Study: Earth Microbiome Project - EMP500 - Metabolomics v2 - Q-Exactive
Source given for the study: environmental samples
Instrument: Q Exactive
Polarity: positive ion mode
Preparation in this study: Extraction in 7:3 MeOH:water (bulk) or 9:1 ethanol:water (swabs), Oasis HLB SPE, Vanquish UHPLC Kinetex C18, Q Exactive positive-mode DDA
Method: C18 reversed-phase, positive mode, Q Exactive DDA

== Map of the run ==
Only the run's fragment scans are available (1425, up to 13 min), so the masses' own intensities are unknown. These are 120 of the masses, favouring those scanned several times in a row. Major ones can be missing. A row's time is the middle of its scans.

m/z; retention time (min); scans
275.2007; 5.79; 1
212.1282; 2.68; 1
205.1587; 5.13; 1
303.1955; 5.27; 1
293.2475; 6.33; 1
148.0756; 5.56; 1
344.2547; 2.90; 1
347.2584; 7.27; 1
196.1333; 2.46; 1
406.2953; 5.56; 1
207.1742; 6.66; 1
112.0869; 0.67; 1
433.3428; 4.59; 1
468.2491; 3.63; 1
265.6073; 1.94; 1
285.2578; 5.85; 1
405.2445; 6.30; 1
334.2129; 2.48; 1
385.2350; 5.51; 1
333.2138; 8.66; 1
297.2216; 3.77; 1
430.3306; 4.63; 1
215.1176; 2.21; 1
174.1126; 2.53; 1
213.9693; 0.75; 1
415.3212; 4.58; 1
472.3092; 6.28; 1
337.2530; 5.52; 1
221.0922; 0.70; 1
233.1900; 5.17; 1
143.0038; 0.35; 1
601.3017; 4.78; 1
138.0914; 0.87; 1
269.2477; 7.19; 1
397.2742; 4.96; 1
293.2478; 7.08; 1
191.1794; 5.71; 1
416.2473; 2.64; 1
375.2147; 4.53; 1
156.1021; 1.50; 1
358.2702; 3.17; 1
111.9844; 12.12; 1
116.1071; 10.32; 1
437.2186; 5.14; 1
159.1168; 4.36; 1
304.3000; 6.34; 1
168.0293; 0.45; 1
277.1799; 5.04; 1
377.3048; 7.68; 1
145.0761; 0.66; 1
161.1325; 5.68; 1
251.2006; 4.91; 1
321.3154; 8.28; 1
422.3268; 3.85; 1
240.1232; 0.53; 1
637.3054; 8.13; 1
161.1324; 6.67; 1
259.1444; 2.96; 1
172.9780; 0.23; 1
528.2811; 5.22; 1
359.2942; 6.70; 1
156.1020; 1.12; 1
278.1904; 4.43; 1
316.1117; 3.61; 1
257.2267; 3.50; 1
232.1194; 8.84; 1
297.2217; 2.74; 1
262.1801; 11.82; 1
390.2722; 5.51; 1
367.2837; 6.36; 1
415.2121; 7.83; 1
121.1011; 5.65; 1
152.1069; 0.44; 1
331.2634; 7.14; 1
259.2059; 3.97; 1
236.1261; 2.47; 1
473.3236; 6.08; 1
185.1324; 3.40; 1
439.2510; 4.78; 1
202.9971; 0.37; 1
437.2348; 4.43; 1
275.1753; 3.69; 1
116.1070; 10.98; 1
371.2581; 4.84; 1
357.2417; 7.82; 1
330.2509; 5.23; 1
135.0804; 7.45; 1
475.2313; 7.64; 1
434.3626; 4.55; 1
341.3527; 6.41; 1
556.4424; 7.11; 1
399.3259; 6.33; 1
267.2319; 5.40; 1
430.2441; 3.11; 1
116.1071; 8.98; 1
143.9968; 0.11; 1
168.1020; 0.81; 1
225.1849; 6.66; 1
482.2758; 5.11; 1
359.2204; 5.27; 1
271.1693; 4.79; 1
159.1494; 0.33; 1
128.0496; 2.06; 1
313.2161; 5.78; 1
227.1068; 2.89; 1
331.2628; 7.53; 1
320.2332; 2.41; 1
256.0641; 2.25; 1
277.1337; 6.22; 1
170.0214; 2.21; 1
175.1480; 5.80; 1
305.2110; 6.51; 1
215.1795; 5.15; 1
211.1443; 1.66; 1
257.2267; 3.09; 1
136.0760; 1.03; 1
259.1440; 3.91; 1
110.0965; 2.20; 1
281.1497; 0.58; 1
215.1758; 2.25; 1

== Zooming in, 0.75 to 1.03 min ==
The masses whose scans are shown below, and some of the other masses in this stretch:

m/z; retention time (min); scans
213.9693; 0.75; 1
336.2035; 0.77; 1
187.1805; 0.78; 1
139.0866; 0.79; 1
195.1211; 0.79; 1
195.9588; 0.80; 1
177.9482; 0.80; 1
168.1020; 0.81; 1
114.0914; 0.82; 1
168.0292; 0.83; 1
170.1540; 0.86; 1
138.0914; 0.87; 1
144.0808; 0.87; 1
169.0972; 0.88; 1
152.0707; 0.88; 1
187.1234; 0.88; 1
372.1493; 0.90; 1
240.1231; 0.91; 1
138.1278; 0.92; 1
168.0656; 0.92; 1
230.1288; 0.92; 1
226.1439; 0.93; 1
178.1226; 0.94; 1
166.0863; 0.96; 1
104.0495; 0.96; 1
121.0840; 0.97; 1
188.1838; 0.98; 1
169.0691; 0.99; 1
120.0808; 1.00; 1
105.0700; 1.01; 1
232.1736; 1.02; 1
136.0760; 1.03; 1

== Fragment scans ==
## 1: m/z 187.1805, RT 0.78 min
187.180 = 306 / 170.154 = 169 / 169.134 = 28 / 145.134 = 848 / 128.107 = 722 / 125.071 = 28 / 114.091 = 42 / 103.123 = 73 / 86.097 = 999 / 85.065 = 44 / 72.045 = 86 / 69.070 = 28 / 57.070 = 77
C10H23N2O+; most likely C10H22N2O as [M+H]+. No structure assigned.
Peak assignments: m/z 57.070 C4H9+ (C6H14N2O lost); m/z 72.045 C3H6NO+ (C7H17N lost); m/z 85.065 C5H9O+ (C5H14N2 lost); m/z 86.097 C5H12N+ (C5H11NO lost); m/z 103.123 C5H15N2+ (C5H8O lost); m/z 114.091 C6H12NO+ (C4H11N lost); m/z 128.107 C7H14NO+ (C3H9N lost); m/z 145.134 C7H17N2O+ (C3H6 lost); m/z 170.154 C10H20NO+ (NH3 lost); m/z 187.180 C10H23N2O+ (precursor)

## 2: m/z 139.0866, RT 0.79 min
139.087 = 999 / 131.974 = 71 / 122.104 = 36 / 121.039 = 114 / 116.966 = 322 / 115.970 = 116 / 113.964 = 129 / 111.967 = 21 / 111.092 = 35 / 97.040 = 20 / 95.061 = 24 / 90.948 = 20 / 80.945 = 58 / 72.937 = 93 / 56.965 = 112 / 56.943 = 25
Best ion formula, uncertain: C7H11N2O+.

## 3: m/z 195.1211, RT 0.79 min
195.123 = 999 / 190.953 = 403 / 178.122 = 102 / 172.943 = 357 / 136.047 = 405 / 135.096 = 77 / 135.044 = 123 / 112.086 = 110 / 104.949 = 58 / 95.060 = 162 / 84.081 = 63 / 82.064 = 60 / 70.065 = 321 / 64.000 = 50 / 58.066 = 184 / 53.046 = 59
Best ion formula, uncertain: C11H16NO2+. The selected precursor is its M+1 isotope peak.

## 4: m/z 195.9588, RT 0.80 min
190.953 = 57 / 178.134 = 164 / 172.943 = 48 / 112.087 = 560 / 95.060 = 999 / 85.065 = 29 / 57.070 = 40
Likely inorganic or metal-containing ion. A better scan would help confirm this.

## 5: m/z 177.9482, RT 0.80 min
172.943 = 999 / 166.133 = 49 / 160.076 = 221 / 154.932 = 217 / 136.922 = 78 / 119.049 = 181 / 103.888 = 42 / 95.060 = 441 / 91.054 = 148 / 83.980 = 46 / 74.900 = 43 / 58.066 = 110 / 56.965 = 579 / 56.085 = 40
Likely inorganic or metal-containing ion.

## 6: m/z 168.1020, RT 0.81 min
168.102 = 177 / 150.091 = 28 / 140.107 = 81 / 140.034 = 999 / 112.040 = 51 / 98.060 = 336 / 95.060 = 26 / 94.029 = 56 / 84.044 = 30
C9H14NO2+; most likely C9H13NO2 as [M+H]+. No structure assigned.

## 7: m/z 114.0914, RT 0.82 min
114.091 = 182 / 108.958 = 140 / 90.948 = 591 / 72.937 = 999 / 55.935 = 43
Best ion formula, uncertain: C6H12NO+. Much of the strong signal is not assigned to this ion.

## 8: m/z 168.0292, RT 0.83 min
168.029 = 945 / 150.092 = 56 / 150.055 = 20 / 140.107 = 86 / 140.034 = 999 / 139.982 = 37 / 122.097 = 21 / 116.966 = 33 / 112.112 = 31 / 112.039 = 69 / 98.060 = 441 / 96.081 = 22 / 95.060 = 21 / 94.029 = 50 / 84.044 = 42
C7H6NO4+; most likely C7H5NO4 as [M+H]+. No structure assigned. A better scan would help confirm this.
Chance of each structure for C7H5NO4 [M+H]+: 2,6-Pyridinedicarboxylic acid, O=C(O)c1cccc(C(=O)O)n1 0.11; Lutidinic acid, O=C(O)c1ccnc(C(=O)O)c1 0.07; Dinicotinic acid, O=C(O)c1cncc(C(=O)O)c1 0.04; 6-formyl-4-oxo-1H-pyridine-2-carboxylic acid, O=Cc1cc(=O)cc(C(=O)O)[nH]1 0.03; none of these 0.75
Peak assignments: m/z 84.044 C4H6NO+ (C3O3 lost); m/z 94.029 C5H4NO+ (C2H2O3 lost); m/z 112.039 C5H6NO2+ (C2O2 lost); m/z 140.034 C6H6NO3+ (CO lost); m/z 168.029 C7H6NO4+ (precursor)

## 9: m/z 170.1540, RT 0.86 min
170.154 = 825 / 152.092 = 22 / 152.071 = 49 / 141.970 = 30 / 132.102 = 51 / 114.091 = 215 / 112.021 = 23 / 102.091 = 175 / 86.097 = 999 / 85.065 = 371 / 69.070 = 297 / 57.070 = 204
Elutes with scan 1, and together they fit one molecule, C10H22N2O, as [M+H]+ there and [M+H-NH3]+ here. So this ion is probably C10H20NO+.
Peak assignments: m/z 57.070 C4H9+ (C6H11NO lost); m/z 69.070 C5H9+ (C5H11NO lost); m/z 85.065 C5H9O+ (C5H11N lost); m/z 86.097 C5H12N+ (C5H8O lost); m/z 102.091 C5H12NO+ (C5H8 lost); m/z 114.091 C6H12NO+ (C4H8 lost); m/z 170.154 C10H20NO+ (precursor)

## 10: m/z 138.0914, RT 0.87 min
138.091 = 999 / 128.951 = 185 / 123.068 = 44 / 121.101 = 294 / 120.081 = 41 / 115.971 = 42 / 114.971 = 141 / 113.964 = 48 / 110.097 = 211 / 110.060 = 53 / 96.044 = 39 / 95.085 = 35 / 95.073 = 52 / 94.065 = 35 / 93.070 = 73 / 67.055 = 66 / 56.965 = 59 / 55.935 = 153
The ion is C8H12NO+.

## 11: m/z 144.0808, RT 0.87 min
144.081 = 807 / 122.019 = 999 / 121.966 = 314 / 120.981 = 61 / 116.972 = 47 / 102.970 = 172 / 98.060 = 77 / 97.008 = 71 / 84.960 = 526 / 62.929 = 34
Best ion formula, uncertain: C10H10N+. A better scan would help confirm this. Much of the strong signal is not assigned to this ion.

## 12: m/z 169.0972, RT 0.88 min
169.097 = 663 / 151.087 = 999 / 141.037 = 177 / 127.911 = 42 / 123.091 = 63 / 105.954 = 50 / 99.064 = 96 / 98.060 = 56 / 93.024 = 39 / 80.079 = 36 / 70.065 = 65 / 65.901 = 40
C8H13N2O2+; most likely C8H12N2O2 as [M+H]+. No structure assigned.
Chance of each structure for C8H12N2O2 [M+H]+: 5-(1H-imidazol-5-yl)pentanoic acid, O=C(O)CCCCc1cnc[nH]1 0.06; COc1cnc(C(C)(C)O)cn1 (in silico) 0.06; O=c1[nH][nH]c2c1CCCC(O)C2 (in silico) 0.03; none of these 0.85
Peak assignments: m/z 70.065 C4H8N+ (C4H5NO2 lost); m/z 98.060 C5H8NO+ (C3H5NO lost); m/z 123.091 C7H11N2+ (CH2O2 lost); m/z 151.087 C8H11N2O+ (H2O lost); m/z 169.097 C8H13N2O2+ (precursor)

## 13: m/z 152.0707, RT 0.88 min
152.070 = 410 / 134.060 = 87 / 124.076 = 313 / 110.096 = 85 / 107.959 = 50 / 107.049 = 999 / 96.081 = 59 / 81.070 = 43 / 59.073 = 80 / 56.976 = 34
The ion is C8H10NO2+.
Peak assignments: m/z 81.070 C6H9+ (C2HNO2 lost); m/z 96.081 C6H10N+ (C2O2 lost); m/z 107.049 C7H7O+ (CH3NO lost); m/z 124.076 C7H10NO+ (CO lost); m/z 134.060 C8H8NO+ (H2O lost); m/z 152.070 C8H10NO2+ (precursor)

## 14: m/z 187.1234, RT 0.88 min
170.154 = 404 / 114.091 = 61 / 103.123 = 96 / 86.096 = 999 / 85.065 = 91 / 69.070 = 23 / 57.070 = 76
Best ion formula, uncertain: C12H15N2+.

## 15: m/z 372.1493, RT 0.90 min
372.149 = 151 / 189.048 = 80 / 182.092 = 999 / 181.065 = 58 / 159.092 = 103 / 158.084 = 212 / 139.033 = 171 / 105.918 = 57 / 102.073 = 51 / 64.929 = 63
Best ion formula, uncertain: C18H22N5O2S+.
Peak assignments: m/z 139.033 C6H7N2S+; m/z 158.084 C10H10N2+•; m/z 159.092 C10H11N2+; m/z 181.065 C13H9O+ (C5H13N5OS lost); m/z 182.092 C8H12N3O2+ (C10H10N2S lost); m/z 189.048 C10H9N2S+ (C8H13N3O2 lost); m/z 372.149 C18H22N5O2S+ (precursor)

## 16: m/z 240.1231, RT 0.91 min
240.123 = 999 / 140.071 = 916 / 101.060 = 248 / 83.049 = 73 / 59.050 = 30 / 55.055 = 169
The ion is C12H18NO4+.
Chance of each structure for C12H17NO4 [M+H]+: CCc1c(O)c(=O)ccn1CCCCC(=O)O (in silico) 0.17; none of these 0.83
Peak assignments: m/z 55.055 C4H7+ (C8H11NO4 lost); m/z 83.049 C5H7O+ (C7H11NO3 lost); m/z 101.060 C5H9O2+ (C7H9NO2 lost); m/z 140.071 C7H10NO2+ (C5H8O2 lost); m/z 240.123 C12H18NO4+ (precursor)

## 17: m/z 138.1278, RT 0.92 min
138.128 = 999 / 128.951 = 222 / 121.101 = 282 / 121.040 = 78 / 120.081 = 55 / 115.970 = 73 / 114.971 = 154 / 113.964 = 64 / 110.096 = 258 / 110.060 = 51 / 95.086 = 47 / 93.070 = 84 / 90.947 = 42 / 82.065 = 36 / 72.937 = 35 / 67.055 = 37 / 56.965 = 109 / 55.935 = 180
The ion is C9H16N+.

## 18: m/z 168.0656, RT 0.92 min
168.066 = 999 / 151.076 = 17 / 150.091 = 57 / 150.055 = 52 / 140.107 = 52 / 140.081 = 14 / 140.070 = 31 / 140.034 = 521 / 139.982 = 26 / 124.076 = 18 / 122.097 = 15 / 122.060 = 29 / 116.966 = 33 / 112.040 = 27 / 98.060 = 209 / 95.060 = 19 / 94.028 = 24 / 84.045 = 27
The ion is C8H10NO3+.
Peak assignments: m/z 84.045 C4H6NO+ (C4H4O2 lost); m/z 94.028 C5H4NO+ (C3H6O2 lost); m/z 98.060 C5H8NO+ (C3H2O2 lost); m/z 112.040 C5H6NO2+ (C3H4O lost); m/z 122.060 C7H8NO+ (CH2O2 lost); m/z 140.034 C6H6NO3+ (C2H4 lost); m/z 140.070 C7H10NO2+ (CO lost); m/z 150.055 C8H8NO2+ (H2O lost); m/z 168.066 C8H10NO3+ (precursor)

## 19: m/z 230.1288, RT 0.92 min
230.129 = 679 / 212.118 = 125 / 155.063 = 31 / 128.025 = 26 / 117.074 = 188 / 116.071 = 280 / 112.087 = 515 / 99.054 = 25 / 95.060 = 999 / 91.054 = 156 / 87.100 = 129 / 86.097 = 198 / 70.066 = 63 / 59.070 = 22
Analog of FA 9:4 amide of histamine; mass difference -14.0157, -CH2. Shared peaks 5, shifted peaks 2. Formula C13H15N3O, [M+H]+. The link is tentative.
Peak assignments: m/z 70.066 C4H8N+ (C9H8N2O lost); m/z 86.097 C5H12N+ (C8H4N2O lost); m/z 91.054 C7H7+ (C6H9N3O lost); m/z 95.060 C5H7N2+ (C8H9NO lost); m/z 112.087 C5H10N3+ (C8H6O lost); m/z 212.118 C13H14N3+ (H2O lost); m/z 230.129 C13H16N3O+ (precursor)

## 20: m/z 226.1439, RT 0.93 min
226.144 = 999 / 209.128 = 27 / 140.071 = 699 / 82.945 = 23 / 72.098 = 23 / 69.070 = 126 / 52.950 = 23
C12H20NO3+; most likely C12H19NO3 as [M+H]+. No structure assigned.
Peak assignments: m/z 69.070 C5H9+ (C7H11NO3 lost); m/z 140.071 C7H10NO2+ (C5H10O lost); m/z 226.144 C12H20NO3+ (precursor)

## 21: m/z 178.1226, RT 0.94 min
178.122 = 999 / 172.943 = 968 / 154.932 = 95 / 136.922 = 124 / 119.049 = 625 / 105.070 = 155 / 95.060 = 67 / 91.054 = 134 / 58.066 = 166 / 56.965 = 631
Best ion formula, uncertain: C11H16NO+.

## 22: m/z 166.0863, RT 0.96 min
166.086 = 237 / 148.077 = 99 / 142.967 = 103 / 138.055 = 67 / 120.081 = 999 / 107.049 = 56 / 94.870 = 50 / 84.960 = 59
C9H12NO2+; most likely C9H11NO2 as [M+H]+. No structure assigned.
Chance of each structure for C9H11NO2 [M+H]+: Phenylalanine, NC(Cc1ccccc1)C(=O)O 0.37; none of these 0.63
Peak assignments: m/z 107.049 C7H7O+ (C2H5NO lost); m/z 120.081 C8H10N+ (CH2O2 lost); m/z 138.055 C7H8NO2+ (C2H4 lost); m/z 166.086 C9H12NO2+ (precursor)

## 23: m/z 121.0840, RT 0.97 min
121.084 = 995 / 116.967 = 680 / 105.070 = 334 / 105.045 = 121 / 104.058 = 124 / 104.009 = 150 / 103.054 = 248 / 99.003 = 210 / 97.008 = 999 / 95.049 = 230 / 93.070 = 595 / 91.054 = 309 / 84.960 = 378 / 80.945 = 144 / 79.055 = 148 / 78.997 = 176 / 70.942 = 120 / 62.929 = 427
The ion is C8H10N+. The selected precursor is its M+1 isotope peak.

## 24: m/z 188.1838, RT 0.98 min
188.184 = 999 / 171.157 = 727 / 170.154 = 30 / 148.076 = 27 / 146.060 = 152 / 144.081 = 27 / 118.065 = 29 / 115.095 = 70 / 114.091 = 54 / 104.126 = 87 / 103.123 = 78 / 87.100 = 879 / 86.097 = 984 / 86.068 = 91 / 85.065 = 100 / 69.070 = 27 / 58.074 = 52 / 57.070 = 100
The ion is C10H23N2O+. The selected precursor is its M+1 isotope peak.

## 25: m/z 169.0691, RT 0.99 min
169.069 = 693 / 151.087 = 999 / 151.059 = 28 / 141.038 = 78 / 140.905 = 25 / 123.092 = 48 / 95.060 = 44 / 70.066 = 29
The ion is C8H10NO3+. The selected precursor is its M+1 isotope peak.

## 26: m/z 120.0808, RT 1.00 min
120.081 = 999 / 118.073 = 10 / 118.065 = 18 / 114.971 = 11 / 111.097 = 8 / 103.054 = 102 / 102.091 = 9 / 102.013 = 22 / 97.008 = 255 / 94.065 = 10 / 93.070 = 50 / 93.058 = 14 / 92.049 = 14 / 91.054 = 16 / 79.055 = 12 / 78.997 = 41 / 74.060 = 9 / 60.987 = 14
The ion is C8H10N+.

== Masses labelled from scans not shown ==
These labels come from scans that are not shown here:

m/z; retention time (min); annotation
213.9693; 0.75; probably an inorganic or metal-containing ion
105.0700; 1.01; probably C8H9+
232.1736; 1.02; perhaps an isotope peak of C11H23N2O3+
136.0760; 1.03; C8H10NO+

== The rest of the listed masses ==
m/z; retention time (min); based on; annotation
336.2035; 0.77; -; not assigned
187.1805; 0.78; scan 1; probably C10H22N2O [M+H]+
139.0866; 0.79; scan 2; tentatively C7H11N2O+
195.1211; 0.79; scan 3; perhaps an isotope peak of C11H16NO2+
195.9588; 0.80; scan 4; probably an inorganic or metal-containing ion
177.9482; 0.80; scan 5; probably an inorganic or metal-containing ion
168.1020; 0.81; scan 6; probably C9H13NO2 [M+H]+
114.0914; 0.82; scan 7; tentatively C6H12NO+ (the spectrum may be mixed)
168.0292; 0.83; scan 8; probably C7H5NO4 [M+H]+
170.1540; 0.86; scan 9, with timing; probably [M+H-NH3]+ of the molecule that gives 187.1805 (C10H22N2O)
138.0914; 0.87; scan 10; probably C8H12NO+
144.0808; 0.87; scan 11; tentatively C10H10N+ (the spectrum may be mixed)
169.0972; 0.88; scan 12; probably C8H12N2O2 [M+H]+
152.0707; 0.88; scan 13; C8H10NO2+
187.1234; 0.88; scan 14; tentatively C12H15N2+
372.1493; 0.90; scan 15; tentatively C18H22N5O2S+
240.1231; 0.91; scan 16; C12H18NO4+
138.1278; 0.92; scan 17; probably C9H16N+
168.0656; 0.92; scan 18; C8H10NO3+
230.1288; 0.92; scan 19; probably C13H15N3O [M+H]+
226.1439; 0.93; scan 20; probably C12H19NO3 [M+H]+
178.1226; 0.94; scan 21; tentatively C11H16NO+
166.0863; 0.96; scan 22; probably C9H11NO2 [M+H]+
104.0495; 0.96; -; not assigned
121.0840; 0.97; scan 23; perhaps an isotope peak of C8H10N+
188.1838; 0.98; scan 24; perhaps an isotope peak of C10H23N2O+
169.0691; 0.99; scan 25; perhaps an isotope peak of C8H10NO3+
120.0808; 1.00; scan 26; probably C8H10N+

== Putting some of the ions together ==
- At 0.78 min, 2 masses probably come from one molecule, C10H22N2O: 187.1805 [M+H]+ and 170.1540 [M+H-NH3]+.